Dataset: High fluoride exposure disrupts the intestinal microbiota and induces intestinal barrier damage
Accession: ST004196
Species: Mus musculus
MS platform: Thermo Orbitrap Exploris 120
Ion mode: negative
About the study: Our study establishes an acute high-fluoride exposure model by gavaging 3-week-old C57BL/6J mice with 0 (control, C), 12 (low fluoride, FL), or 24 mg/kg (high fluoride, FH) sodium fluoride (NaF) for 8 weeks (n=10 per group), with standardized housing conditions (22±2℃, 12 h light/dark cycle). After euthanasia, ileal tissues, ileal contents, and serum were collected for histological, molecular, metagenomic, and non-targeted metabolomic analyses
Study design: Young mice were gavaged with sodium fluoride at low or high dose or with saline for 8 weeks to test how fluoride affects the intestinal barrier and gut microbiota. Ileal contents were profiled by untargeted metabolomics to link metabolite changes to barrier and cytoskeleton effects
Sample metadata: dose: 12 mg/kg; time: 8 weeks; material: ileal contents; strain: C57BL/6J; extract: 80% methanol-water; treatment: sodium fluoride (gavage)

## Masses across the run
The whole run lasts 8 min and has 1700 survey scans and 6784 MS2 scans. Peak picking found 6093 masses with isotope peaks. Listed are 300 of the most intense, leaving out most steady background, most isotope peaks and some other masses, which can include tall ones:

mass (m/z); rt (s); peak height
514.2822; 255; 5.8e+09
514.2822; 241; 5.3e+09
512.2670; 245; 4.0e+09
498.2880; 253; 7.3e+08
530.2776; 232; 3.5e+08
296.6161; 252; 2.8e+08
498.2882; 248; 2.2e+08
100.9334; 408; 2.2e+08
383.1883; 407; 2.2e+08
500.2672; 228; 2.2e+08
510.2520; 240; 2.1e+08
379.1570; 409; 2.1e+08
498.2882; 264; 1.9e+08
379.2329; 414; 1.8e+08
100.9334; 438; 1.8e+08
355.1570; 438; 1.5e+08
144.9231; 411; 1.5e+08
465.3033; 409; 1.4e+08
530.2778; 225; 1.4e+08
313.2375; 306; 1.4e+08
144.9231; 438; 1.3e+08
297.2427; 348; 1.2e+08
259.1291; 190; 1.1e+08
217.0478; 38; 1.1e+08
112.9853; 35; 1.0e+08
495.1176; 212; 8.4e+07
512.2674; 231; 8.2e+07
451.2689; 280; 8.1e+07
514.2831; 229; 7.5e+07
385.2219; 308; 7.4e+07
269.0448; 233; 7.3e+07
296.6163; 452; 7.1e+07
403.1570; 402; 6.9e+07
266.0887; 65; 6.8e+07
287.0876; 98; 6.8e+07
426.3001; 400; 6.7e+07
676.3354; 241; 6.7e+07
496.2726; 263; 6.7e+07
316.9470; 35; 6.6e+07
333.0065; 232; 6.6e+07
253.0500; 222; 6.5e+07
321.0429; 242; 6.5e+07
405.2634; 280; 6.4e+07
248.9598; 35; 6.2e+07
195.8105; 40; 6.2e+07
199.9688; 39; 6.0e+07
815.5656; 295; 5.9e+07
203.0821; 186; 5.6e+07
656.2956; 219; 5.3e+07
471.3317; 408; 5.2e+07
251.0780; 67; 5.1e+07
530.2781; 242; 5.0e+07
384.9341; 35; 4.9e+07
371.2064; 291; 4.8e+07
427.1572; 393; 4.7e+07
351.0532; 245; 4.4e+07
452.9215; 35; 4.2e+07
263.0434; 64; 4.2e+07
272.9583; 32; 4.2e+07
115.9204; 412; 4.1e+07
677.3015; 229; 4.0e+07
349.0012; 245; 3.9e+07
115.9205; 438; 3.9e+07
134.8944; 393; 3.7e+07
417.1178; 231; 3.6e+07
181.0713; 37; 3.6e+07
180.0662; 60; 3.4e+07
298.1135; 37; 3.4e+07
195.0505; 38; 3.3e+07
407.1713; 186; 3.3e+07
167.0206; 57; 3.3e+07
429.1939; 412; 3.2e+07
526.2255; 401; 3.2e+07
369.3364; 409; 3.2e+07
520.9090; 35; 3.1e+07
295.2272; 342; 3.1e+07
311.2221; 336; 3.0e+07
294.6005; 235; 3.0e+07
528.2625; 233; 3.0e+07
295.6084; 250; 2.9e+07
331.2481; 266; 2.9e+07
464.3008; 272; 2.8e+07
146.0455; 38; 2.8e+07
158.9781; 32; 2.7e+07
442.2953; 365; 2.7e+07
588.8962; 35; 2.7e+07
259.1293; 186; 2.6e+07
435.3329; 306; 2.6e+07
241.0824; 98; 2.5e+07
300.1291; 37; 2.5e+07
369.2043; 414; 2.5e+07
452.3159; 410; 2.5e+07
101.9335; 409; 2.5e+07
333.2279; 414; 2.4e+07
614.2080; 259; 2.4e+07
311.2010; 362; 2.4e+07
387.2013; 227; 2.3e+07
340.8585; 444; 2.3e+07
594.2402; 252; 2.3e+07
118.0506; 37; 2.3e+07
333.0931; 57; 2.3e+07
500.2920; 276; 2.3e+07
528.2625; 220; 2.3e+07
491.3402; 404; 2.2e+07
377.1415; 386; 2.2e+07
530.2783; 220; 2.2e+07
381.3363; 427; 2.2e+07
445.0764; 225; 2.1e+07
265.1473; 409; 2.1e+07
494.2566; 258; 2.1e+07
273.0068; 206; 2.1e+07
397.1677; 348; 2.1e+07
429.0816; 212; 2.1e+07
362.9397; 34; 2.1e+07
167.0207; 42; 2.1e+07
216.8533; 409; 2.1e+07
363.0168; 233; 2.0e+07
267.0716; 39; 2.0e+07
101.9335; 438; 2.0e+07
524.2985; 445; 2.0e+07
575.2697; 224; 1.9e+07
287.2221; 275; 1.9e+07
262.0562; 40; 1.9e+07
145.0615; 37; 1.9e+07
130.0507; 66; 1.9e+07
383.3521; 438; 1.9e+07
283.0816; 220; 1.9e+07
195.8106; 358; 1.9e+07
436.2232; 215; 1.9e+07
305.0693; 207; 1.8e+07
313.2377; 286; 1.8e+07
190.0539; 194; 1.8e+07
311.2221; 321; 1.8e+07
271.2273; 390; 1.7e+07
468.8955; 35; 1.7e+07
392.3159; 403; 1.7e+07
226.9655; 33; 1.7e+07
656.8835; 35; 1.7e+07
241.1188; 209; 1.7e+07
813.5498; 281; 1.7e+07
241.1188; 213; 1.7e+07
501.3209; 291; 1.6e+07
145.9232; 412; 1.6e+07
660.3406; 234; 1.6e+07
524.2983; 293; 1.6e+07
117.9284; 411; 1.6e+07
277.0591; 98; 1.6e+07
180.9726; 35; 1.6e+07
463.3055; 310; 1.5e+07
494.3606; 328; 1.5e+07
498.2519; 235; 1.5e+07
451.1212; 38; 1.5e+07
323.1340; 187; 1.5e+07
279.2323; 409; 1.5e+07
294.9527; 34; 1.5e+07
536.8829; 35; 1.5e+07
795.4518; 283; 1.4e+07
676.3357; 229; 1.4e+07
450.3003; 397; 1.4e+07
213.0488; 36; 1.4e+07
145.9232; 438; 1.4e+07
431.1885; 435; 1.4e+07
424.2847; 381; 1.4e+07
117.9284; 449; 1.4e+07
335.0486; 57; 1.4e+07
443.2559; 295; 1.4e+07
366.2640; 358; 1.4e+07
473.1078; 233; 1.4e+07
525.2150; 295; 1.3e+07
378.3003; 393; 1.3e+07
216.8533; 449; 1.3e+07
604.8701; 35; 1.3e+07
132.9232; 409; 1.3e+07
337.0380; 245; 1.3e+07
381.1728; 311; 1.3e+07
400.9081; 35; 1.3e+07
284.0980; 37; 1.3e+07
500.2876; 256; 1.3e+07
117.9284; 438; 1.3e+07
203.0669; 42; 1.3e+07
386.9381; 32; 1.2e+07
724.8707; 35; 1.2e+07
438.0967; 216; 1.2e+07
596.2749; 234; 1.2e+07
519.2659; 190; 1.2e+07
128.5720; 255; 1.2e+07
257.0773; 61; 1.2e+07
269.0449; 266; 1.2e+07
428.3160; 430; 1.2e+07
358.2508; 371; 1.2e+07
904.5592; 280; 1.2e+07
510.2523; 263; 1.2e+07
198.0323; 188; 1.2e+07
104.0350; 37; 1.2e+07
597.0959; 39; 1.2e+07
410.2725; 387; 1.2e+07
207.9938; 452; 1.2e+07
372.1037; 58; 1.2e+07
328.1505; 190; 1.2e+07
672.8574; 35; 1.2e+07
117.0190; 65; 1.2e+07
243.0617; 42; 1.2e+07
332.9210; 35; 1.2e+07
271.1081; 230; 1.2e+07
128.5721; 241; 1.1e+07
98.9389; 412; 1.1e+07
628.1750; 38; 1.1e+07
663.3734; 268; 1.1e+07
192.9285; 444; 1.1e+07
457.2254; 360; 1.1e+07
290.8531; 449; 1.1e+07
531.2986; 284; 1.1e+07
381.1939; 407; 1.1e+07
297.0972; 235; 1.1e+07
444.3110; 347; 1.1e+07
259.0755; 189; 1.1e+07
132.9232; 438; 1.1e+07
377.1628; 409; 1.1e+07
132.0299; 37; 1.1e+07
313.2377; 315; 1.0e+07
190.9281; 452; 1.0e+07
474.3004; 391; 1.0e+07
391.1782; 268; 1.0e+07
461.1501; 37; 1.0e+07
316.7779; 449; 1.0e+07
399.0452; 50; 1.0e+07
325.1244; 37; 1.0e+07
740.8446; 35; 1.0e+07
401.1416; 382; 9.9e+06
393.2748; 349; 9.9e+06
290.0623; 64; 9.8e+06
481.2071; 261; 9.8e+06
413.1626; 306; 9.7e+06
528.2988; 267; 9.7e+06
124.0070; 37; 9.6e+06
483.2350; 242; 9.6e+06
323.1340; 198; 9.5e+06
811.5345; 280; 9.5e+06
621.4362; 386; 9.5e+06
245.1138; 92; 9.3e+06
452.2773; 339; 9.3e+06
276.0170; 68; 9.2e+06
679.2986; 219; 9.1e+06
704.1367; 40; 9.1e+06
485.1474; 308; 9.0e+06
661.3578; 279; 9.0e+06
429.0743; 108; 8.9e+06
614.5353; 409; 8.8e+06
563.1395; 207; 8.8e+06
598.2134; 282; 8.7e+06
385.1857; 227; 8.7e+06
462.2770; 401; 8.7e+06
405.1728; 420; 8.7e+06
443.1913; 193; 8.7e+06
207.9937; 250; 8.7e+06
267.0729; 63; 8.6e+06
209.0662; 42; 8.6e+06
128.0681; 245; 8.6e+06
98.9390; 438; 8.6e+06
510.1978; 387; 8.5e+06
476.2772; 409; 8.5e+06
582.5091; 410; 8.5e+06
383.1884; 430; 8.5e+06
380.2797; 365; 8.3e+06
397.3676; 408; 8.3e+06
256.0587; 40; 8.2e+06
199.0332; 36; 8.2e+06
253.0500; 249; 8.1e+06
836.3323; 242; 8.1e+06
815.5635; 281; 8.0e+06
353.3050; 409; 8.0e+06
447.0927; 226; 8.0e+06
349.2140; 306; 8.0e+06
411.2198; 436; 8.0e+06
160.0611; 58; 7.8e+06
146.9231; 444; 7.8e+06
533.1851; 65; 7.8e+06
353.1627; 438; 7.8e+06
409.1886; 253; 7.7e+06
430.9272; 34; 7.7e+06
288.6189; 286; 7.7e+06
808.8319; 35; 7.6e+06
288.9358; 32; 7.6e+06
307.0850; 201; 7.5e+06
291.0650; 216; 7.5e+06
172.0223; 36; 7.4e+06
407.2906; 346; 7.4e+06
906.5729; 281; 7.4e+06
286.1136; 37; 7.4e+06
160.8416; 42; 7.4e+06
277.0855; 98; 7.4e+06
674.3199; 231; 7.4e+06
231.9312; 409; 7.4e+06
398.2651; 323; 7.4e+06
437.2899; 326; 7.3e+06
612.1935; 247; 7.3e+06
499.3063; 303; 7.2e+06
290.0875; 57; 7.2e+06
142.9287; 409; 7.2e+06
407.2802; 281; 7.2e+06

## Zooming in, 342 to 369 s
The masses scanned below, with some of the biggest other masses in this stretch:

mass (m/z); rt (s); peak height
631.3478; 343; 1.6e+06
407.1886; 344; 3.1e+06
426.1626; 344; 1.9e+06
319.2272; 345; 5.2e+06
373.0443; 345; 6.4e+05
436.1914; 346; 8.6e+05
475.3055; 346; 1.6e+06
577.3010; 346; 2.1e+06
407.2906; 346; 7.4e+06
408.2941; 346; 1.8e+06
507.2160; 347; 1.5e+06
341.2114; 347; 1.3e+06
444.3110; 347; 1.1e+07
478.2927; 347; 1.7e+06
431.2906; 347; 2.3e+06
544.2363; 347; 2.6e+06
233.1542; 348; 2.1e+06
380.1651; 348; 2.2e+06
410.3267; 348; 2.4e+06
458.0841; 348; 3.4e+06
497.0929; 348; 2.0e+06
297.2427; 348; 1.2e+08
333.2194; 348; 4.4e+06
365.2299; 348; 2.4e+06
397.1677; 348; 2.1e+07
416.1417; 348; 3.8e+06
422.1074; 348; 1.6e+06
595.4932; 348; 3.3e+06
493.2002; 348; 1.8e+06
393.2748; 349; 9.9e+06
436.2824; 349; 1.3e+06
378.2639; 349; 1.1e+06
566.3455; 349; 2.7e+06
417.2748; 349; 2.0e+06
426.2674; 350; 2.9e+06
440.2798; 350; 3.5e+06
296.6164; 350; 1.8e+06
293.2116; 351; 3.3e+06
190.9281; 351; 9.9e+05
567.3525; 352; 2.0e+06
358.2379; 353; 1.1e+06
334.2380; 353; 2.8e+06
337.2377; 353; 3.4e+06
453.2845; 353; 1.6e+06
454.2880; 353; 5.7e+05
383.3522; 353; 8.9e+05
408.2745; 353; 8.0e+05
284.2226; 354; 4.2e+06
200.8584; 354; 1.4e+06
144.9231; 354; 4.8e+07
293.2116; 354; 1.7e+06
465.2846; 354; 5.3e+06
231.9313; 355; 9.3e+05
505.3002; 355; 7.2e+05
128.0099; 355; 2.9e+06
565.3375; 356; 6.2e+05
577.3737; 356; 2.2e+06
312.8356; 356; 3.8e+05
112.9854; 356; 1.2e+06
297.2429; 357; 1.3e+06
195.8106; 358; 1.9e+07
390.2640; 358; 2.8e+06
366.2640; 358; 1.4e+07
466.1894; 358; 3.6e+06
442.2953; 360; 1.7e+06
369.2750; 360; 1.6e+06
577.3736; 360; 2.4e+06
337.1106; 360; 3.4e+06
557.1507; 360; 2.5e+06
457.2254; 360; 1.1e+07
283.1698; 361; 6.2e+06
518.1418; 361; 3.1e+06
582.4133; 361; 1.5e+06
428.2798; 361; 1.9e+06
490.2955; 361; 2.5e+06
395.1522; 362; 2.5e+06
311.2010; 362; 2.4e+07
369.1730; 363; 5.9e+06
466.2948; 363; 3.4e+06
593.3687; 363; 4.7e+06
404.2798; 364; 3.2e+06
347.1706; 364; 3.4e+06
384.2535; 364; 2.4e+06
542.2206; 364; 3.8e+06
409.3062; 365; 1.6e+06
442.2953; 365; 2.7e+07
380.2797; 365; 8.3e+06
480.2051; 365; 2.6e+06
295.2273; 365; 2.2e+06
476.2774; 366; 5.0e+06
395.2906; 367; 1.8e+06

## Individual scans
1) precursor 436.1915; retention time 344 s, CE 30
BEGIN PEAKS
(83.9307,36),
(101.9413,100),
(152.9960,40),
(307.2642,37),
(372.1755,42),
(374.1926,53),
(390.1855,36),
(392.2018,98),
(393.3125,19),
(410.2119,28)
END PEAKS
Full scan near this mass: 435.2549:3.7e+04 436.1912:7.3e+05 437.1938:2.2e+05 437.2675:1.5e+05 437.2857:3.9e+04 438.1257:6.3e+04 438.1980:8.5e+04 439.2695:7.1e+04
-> Ion formula probably C20H35ClNO5S-. This ion alone may not settle the call. (p = 0.52).
Assigned peaks:
392.2018 C19H35ClNO3S-
390.1855 C19H33ClNO3S-
374.1926 C19H33ClNO2S-
372.1755 C19H31ClNO2S-
152.9960 C4H6ClO4-

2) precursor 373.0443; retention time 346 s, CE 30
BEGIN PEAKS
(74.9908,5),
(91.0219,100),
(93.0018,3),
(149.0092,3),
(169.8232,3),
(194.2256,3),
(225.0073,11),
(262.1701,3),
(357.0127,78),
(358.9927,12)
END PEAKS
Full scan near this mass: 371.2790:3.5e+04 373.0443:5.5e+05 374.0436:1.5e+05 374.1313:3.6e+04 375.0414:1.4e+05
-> Formula candidates: C15H18ClN2O3S2-, score 0.19.

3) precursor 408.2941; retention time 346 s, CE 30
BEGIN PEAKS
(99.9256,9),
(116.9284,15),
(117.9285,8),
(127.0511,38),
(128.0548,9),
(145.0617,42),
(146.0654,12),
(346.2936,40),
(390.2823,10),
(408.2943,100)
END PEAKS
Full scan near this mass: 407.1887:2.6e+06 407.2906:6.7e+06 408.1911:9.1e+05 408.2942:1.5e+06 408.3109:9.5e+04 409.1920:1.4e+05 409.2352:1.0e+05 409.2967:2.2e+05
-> Ion formula C23H39N2O4-; adduct and structure open. The selected precursor is its M+1 isotope peak.

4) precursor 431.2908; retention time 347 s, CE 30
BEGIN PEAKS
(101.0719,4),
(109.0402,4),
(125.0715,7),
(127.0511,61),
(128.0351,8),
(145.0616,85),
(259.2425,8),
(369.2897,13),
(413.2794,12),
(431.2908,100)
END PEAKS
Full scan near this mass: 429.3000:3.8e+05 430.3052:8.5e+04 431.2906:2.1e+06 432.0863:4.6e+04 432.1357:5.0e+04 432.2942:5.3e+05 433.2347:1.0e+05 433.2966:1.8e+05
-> Probably FA 20:4 amide of glutamine, C25H40N2O4, as [M-H]-. (p = 0.70).
Assigned peaks:
431.2908 C25H39N2O4- precursor
413.2794 C25H37N2O3-
369.2897 C24H37N2O-
259.2425 C19H31-
145.0616 C5H9N2O3-
128.0351 C5H6NO3-
127.0511 C5H7N2O2-
125.0715 C6H9N2O-
109.0402 C5H5N2O-
101.0719 C4H9N2O-

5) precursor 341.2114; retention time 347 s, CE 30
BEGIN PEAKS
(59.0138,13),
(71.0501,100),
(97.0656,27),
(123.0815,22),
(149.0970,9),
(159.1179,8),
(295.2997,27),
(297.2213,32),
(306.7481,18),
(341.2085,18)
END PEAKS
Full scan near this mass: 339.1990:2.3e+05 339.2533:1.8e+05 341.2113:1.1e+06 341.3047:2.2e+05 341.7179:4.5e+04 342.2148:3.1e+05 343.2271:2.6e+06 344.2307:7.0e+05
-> Likely formula C22H30O3 ([M-H]-, ion C22H29O3-). (p = 0.98). Class: Fatty Acyls.
Assigned peaks:
341.2085 C22H29O3- precursor
297.2213 C21H29O-
159.1179 C12H15-
149.0970 C10H13O-
123.0815 C8H11O-
97.0656 C6H9O-
71.0501 C4H7O-
59.0138 C2H3O2-

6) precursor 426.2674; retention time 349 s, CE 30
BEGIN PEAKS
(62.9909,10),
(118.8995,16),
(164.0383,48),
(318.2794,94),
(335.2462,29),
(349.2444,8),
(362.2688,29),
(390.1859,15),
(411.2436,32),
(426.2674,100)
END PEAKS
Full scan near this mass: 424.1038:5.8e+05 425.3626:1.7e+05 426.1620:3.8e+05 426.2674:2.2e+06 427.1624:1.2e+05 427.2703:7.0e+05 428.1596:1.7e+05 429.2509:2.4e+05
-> Likely formula C23H41NO4S ([M-H]-, ion C23H40NO4S-). (p = 0.96). Class: Carboxylic acids and derivatives.
Assigned peaks:
426.2674 C23H40NO4S- precursor
411.2436 C22H37NO4S-•
362.2688 C22H36NO3-
335.2462 C20H33NO3-•
318.2794 C21H36NO-
164.0383 C5H10NO3S-
62.9909 CH3OS-

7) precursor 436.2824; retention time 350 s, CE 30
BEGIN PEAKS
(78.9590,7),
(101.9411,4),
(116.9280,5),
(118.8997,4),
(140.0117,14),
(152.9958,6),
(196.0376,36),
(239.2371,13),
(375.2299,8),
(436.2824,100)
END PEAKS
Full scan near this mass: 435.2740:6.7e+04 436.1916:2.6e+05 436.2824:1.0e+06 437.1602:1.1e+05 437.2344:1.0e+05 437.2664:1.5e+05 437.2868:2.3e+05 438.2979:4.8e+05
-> Ion formula C21H43NO6P-; adduct and structure open. (p = 1.00). Class: Glycerophospholipids.
Assigned peaks:
436.2824 C21H43NO6P- precursor
375.2299 C19H36O5P-
239.2371 C16H31O-
196.0376 C5H11NO5P-
152.9958 C3H6O5P-
140.0117 C2H7NO4P-
78.9590 O3P-

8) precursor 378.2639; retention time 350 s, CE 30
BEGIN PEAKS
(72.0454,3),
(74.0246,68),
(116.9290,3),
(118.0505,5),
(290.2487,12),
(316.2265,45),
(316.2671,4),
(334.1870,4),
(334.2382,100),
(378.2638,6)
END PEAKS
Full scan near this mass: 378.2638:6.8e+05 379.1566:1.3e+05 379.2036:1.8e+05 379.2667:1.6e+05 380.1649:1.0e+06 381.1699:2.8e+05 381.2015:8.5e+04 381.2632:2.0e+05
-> Tentatively the lipid FA 18:3 amide of threonine (C22H37NO4, [M-H]-). (p = 0.64).
Assigned peaks:
378.2638 C22H36NO4- precursor
334.2382 C20H32NO3-
316.2265 C20H30NO2-
290.2487 C19H32NO-
118.0505 C4H8NO3-
74.0246 C2H4NO2-

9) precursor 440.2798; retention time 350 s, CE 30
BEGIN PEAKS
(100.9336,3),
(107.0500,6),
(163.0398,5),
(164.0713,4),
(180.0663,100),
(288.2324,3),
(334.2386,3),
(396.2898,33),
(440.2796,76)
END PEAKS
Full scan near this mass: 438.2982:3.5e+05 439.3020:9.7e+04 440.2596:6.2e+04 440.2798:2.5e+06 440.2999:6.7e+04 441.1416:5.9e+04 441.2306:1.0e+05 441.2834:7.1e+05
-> Ion formula C27H38NO4-; adduct and structure open. (p = 1.00). Class: Carboxylic acids and derivatives.
Assigned peaks:
440.2796 C27H38NO4- precursor
396.2898 C26H38NO2-
180.0663 C9H10NO3-
163.0398 C9H7O3-
107.0500 C7H7O-

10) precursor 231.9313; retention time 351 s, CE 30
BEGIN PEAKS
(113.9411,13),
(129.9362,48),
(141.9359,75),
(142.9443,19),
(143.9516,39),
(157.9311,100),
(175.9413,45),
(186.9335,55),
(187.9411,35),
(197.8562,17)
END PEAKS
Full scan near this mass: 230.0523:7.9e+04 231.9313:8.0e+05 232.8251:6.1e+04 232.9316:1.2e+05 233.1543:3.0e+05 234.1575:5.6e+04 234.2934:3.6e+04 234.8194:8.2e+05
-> Reads as inorganic or metal-containing ion. (p = 0.80)

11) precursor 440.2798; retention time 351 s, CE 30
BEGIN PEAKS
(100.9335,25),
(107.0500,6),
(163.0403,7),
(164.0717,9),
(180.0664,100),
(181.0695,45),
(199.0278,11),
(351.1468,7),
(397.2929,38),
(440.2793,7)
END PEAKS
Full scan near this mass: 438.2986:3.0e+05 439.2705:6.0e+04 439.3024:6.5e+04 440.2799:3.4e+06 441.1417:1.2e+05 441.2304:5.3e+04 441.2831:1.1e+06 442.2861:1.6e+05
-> Tentatively the lipid FA 18:3 amide of tyrosine (C27H39NO4, [M-H]-). (p = 0.57).
Assigned peaks:
440.2793 C27H38NO4- precursor
180.0664 C9H10NO3-
164.0717 C9H10NO2-
163.0403 C9H7O3-
107.0500 C7H7O-

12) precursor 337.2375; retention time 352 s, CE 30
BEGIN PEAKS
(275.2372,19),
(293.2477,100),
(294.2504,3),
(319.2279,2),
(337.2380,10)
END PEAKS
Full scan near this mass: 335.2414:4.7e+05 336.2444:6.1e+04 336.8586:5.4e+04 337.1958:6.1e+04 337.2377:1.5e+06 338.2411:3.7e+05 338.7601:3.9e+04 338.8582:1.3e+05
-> Likely formula C20H34O4 ([M-H]-, ion C20H33O4-). (p = 0.99).
Assigned peaks:
337.2380 C20H33O4- precursor
293.2477 C19H33O2-
275.2372 C19H31O-

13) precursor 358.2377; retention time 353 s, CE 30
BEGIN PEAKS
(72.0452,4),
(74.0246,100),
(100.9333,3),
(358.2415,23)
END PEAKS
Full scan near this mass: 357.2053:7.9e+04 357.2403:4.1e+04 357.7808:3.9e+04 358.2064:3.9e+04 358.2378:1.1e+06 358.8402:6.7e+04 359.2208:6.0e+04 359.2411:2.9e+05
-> Ion formula probably C22H32NO3-. (p = 0.54).
Assigned peaks:
358.2415 C22H32NO3- precursor
74.0246 C2H4NO2-
72.0452 C3H6NO-

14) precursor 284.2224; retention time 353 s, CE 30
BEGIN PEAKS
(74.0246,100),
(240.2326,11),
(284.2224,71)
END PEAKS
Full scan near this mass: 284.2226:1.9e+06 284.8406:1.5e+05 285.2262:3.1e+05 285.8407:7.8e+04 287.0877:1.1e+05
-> [M-H]- of C16H31NO3: Gly-C14:0, CCCCCCCCCCCCCC(=O)NCC(=O)O, or an isomer much like it. (p = 0.97). Class: Carboxylic acids and derivatives.
Assigned peaks:
284.2224 C16H30NO3- precursor
240.2326 C15H30NO-
74.0246 C2H4NO2-

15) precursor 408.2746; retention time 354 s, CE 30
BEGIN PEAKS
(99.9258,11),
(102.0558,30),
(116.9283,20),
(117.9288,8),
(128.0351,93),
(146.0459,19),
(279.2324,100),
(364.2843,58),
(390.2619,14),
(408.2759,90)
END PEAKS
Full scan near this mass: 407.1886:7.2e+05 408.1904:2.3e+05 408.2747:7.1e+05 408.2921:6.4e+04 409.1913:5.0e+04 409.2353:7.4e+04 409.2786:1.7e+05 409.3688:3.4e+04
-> Ion formula C23H38NO5-; adduct and structure open. (p = 1.00). Class: Carboxylic acids and derivatives.
Assigned peaks:
408.2759 C23H38NO5- precursor
364.2843 C22H38NO3-
279.2324 C18H31O2-
146.0459 C5H8NO4-
128.0351 C5H6NO3-
102.0558 C4H8NO2-

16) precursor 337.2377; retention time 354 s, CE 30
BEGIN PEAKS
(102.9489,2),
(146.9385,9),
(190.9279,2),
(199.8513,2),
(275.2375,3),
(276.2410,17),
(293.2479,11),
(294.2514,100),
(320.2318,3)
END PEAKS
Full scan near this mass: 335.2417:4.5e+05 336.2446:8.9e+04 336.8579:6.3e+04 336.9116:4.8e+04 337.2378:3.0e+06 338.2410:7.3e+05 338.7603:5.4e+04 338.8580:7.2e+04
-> Likely formula C20H34O4 ([M-H]-, ion C20H33O4-). Much of the strong signal is not assigned to this ion.

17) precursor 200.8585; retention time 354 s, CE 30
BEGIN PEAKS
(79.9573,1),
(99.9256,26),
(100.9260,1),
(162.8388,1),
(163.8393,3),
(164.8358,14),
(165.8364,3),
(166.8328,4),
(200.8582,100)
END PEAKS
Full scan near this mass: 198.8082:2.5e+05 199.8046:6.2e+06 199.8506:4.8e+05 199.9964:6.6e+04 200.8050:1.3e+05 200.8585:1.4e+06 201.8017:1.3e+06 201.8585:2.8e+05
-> Reads as inorganic or metal-containing ion. (p = 0.80)

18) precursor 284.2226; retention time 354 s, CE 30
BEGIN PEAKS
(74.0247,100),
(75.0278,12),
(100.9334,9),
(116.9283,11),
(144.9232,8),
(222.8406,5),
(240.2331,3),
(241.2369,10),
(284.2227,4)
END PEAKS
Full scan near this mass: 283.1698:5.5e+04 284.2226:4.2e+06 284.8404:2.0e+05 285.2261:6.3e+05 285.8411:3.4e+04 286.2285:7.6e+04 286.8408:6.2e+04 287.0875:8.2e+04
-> Formula candidates: C16H30NO3-, score 0.68. Top candidate: [M-H]- of C16H31NO3.

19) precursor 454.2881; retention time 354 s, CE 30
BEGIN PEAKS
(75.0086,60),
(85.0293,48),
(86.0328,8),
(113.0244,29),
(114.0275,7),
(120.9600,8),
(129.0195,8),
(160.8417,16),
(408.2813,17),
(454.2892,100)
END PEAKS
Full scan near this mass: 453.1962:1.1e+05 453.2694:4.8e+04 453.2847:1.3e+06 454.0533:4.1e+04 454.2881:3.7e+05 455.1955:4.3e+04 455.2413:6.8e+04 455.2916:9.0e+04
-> Ion formula C25H41O7-; adduct and structure open. The selected precursor is its M+1 isotope peak. (p = 0.97)

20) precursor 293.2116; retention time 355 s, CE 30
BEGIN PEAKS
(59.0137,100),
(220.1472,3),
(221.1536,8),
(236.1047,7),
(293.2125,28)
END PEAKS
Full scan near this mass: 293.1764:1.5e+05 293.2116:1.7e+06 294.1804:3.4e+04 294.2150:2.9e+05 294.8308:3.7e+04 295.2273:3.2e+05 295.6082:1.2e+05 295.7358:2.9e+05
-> Likely formula C18H30O3 ([M-H]-, ion C18H29O3-). (p = 0.85).
Assigned peaks:
293.2125 C18H29O3- precursor
221.1536 C14H21O2-
59.0137 C2H3O2-

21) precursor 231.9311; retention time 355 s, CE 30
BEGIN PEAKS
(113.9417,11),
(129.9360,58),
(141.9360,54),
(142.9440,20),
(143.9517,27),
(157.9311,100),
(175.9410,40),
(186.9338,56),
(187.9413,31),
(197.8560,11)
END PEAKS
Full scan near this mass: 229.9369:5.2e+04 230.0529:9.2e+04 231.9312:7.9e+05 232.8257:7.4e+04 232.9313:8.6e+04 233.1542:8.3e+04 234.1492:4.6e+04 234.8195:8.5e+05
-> Reads as inorganic or metal-containing ion. (p = 0.80)

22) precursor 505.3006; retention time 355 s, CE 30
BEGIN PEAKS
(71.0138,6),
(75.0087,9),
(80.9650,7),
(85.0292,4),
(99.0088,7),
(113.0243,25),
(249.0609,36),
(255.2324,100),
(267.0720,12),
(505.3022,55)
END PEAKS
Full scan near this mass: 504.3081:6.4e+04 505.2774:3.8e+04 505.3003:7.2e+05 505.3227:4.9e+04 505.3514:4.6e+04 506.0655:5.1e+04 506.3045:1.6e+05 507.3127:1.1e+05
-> Ion formula C25H45O10-; adduct and structure open. (p = 0.99).
Assigned peaks:
505.3022 C25H45O10- precursor
267.0720 C9H15O9-
255.2324 C16H31O2-
249.0609 C9H13O8-
113.0243 C5H5O3-
99.0088 C4H3O3-
85.0292 C4H5O2-
75.0087 C2H3O3-
71.0138 C3H3O2-

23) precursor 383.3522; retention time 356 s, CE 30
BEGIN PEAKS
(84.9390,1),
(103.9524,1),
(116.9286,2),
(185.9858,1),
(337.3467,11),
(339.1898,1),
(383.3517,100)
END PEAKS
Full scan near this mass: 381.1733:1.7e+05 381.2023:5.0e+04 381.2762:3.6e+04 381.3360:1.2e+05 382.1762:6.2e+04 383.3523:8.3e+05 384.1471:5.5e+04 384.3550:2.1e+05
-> Ion formula C24H47O3-; adduct and structure open. (p = 0.98). Class: Fatty Acyls. This scan alone may not settle the call.
Assigned peaks:
383.3517 C24H47O3- precursor
337.3467 C23H45O-

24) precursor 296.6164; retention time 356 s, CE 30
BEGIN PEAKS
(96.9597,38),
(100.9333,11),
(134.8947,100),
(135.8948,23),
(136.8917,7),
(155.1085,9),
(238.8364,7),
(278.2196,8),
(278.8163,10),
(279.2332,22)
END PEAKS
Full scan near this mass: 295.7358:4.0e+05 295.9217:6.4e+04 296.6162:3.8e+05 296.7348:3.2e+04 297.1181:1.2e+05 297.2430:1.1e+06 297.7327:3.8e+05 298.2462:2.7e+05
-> Reads as inorganic or metal-containing ion. (p = 0.80) The spectrum may be mixed.

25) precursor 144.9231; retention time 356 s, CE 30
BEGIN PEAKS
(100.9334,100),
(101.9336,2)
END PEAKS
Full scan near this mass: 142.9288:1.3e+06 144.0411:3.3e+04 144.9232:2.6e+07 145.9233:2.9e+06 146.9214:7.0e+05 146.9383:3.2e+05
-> Reads as inorganic or metal-containing ion. This scan alone may not settle the call. (p = 0.78)

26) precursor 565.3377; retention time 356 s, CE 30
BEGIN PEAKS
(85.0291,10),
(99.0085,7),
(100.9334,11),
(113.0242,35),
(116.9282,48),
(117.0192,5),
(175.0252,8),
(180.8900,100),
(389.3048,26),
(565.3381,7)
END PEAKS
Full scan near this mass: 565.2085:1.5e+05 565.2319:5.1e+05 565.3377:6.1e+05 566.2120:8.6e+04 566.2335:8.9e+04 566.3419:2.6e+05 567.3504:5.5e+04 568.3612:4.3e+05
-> Ion formula probably C31H49O9-. Much of the strong signal is not assigned to this ion. The spectrum may be mixed.

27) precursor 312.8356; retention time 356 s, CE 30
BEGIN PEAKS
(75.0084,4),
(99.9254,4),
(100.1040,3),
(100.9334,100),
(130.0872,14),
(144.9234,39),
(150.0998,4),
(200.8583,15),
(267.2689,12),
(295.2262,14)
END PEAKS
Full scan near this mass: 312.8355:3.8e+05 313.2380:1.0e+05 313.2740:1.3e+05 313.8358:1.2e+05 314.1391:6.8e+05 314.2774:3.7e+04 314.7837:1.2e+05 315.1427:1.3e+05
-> Reads as inorganic or metal-containing ion. (p = 0.80)

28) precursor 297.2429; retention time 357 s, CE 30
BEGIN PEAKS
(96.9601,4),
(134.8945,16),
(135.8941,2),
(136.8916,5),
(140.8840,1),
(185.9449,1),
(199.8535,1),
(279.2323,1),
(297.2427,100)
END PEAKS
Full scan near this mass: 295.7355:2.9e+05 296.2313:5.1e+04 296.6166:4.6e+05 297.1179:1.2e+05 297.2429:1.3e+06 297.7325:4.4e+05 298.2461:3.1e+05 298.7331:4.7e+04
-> Ion formula C18H33O3-; adduct and structure open.

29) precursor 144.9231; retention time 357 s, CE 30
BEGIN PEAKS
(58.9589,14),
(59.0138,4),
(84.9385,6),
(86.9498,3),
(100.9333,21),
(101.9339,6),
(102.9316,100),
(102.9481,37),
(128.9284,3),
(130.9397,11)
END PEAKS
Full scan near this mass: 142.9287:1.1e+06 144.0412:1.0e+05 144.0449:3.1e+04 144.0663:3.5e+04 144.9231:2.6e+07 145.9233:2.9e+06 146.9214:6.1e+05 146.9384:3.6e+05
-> Reads as inorganic or metal-containing ion. (p = 0.80)

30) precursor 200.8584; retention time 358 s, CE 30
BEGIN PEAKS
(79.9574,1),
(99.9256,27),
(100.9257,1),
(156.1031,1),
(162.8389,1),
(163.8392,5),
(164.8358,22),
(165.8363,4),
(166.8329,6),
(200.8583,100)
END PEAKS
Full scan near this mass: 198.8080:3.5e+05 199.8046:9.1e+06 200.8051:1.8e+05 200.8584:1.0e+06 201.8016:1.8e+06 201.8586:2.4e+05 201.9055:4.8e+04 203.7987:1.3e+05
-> Reads as inorganic or metal-containing ion. (p = 0.80)

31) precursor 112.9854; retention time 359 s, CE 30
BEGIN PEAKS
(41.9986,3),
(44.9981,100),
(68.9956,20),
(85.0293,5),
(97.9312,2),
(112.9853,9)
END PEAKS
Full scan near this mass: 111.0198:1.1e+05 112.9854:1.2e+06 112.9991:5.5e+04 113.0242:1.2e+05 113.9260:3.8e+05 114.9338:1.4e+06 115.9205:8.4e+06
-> Ion formula C2F3O2-; adduct and structure open. Much of the strong signal is not assigned to this ion.

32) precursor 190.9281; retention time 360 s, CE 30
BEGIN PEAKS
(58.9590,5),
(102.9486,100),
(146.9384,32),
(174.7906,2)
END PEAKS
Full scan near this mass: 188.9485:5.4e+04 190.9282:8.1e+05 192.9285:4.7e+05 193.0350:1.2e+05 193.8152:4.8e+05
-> Reads as inorganic or metal-containing ion. (p = 0.80)

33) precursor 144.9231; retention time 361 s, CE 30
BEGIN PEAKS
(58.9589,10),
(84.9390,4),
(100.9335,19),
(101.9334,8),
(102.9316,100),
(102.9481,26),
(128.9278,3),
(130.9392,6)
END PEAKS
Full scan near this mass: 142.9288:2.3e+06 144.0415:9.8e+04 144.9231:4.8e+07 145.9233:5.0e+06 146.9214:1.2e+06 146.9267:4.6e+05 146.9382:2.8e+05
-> Reads as inorganic or metal-containing ion. (p = 0.80)

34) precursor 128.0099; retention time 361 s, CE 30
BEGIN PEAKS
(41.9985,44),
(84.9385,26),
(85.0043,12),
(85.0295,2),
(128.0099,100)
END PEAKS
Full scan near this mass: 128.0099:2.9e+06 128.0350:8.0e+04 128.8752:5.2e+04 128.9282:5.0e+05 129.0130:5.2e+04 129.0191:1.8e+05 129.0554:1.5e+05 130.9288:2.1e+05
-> Ion formula C3H2N3O3-; adduct and structure open. (p = 1.00).
Assigned peaks:
128.0099 C3H2N3O3- precursor
85.0043 C2HN2O2-
41.9985 CNO-

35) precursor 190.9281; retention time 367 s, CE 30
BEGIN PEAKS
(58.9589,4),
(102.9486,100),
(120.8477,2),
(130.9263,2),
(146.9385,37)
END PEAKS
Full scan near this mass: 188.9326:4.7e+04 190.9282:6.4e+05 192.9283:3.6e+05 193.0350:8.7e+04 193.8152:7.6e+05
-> Reads as inorganic or metal-containing ion. (p = 0.80)

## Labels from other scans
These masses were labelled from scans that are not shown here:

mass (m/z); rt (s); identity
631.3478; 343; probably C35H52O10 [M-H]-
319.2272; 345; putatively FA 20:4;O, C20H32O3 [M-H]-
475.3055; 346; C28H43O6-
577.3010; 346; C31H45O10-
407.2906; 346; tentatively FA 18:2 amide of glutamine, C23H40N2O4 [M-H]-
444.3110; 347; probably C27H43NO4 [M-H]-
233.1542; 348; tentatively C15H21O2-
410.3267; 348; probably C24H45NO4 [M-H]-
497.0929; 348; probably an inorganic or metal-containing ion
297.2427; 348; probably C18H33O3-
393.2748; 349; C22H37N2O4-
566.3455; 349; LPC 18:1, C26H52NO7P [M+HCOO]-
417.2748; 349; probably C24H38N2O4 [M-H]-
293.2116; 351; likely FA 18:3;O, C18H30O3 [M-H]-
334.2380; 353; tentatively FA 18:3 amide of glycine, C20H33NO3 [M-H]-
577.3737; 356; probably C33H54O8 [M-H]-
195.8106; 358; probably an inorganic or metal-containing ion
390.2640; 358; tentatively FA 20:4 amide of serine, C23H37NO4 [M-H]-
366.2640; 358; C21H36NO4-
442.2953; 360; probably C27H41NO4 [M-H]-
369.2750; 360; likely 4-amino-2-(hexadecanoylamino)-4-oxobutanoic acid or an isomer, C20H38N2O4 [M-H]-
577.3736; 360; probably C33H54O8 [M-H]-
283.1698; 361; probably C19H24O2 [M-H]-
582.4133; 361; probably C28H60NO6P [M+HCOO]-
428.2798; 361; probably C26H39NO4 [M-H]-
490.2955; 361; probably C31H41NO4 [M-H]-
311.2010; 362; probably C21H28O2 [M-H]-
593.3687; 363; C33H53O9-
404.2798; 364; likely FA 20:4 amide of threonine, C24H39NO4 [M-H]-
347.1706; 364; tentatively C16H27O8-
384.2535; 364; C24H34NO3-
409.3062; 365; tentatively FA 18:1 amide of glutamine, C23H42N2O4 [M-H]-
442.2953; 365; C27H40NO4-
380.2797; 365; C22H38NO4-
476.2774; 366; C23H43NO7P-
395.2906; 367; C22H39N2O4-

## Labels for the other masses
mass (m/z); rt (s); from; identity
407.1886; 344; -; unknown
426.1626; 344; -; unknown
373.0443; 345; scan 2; unknown
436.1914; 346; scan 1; tentatively C20H35ClNO5S-
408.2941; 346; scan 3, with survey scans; probably an isotope peak of 407.2906
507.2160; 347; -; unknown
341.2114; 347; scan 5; probably C22H30O3 [M-H]-
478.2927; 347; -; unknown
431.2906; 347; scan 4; likely FA 20:4 amide of glutamine, C25H40N2O4 [M-H]-
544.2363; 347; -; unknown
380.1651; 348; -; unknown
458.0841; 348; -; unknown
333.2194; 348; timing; probably [M+Cl]- of the molecule that gives 297.2427 (C18H34O3)
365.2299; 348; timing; probably [M-H+HCOONa]- of the molecule that gives 297.2427 (C18H34O3)
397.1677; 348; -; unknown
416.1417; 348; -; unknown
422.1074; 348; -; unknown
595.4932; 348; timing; probably [2M-H]- of the molecule that gives 297.2427 (C18H34O3)
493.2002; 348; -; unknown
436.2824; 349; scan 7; C21H43NO6P-
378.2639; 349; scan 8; tentatively FA 18:3 amide of threonine, C22H37NO4 [M-H]-
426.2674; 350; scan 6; probably C23H41NO4S [M-H]-
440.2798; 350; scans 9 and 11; tentatively FA 18:3 amide of tyrosine, C27H39NO4 [M-H]-
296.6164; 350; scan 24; probably an inorganic or metal-containing ion
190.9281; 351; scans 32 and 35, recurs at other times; probably an inorganic or metal-containing ion (perhaps background, or a peak's tail)
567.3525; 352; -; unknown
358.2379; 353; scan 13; tentatively C22H32NO3-
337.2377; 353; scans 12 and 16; probably C20H34O4 [M-H]-
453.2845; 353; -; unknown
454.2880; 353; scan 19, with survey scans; probably an isotope peak of 453.2845
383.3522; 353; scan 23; probably C24H47O3-
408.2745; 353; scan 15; C23H38NO5-
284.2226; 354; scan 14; Gly-C14:0 or an isomer, C16H31NO3 [M-H]-
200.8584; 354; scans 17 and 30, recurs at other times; probably an inorganic or metal-containing ion (perhaps background, or a peak's tail)
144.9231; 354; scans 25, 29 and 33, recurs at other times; probably an inorganic or metal-containing ion (perhaps background, or a peak's tail)
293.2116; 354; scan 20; probably C18H30O3 [M-H]-
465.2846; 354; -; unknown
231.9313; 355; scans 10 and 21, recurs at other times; probably an inorganic or metal-containing ion (perhaps background, or a peak's tail)
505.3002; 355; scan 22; C25H45O10-
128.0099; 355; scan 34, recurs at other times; C3H2N3O3- (perhaps background, or a peak's tail)
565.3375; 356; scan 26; tentatively C31H49O9- (the spectrum may be mixed)
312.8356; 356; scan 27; probably an inorganic or metal-containing ion
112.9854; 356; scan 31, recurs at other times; probably C2F3O2- (the spectrum may be mixed) (perhaps background, or a peak's tail)
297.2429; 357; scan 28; probably C18H33O3-
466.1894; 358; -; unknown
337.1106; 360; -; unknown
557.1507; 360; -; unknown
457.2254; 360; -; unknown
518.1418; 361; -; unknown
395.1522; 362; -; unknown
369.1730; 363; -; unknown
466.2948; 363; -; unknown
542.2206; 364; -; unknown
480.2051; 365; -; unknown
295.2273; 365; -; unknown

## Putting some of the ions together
- At 348 s, 4 masses probably come from one molecule, C18H34O3: 297.2427 [M-H]-, 333.2194 [M+Cl]-, 365.2299 [M-H+HCOONa]- and 595.4932 [2M-H]-.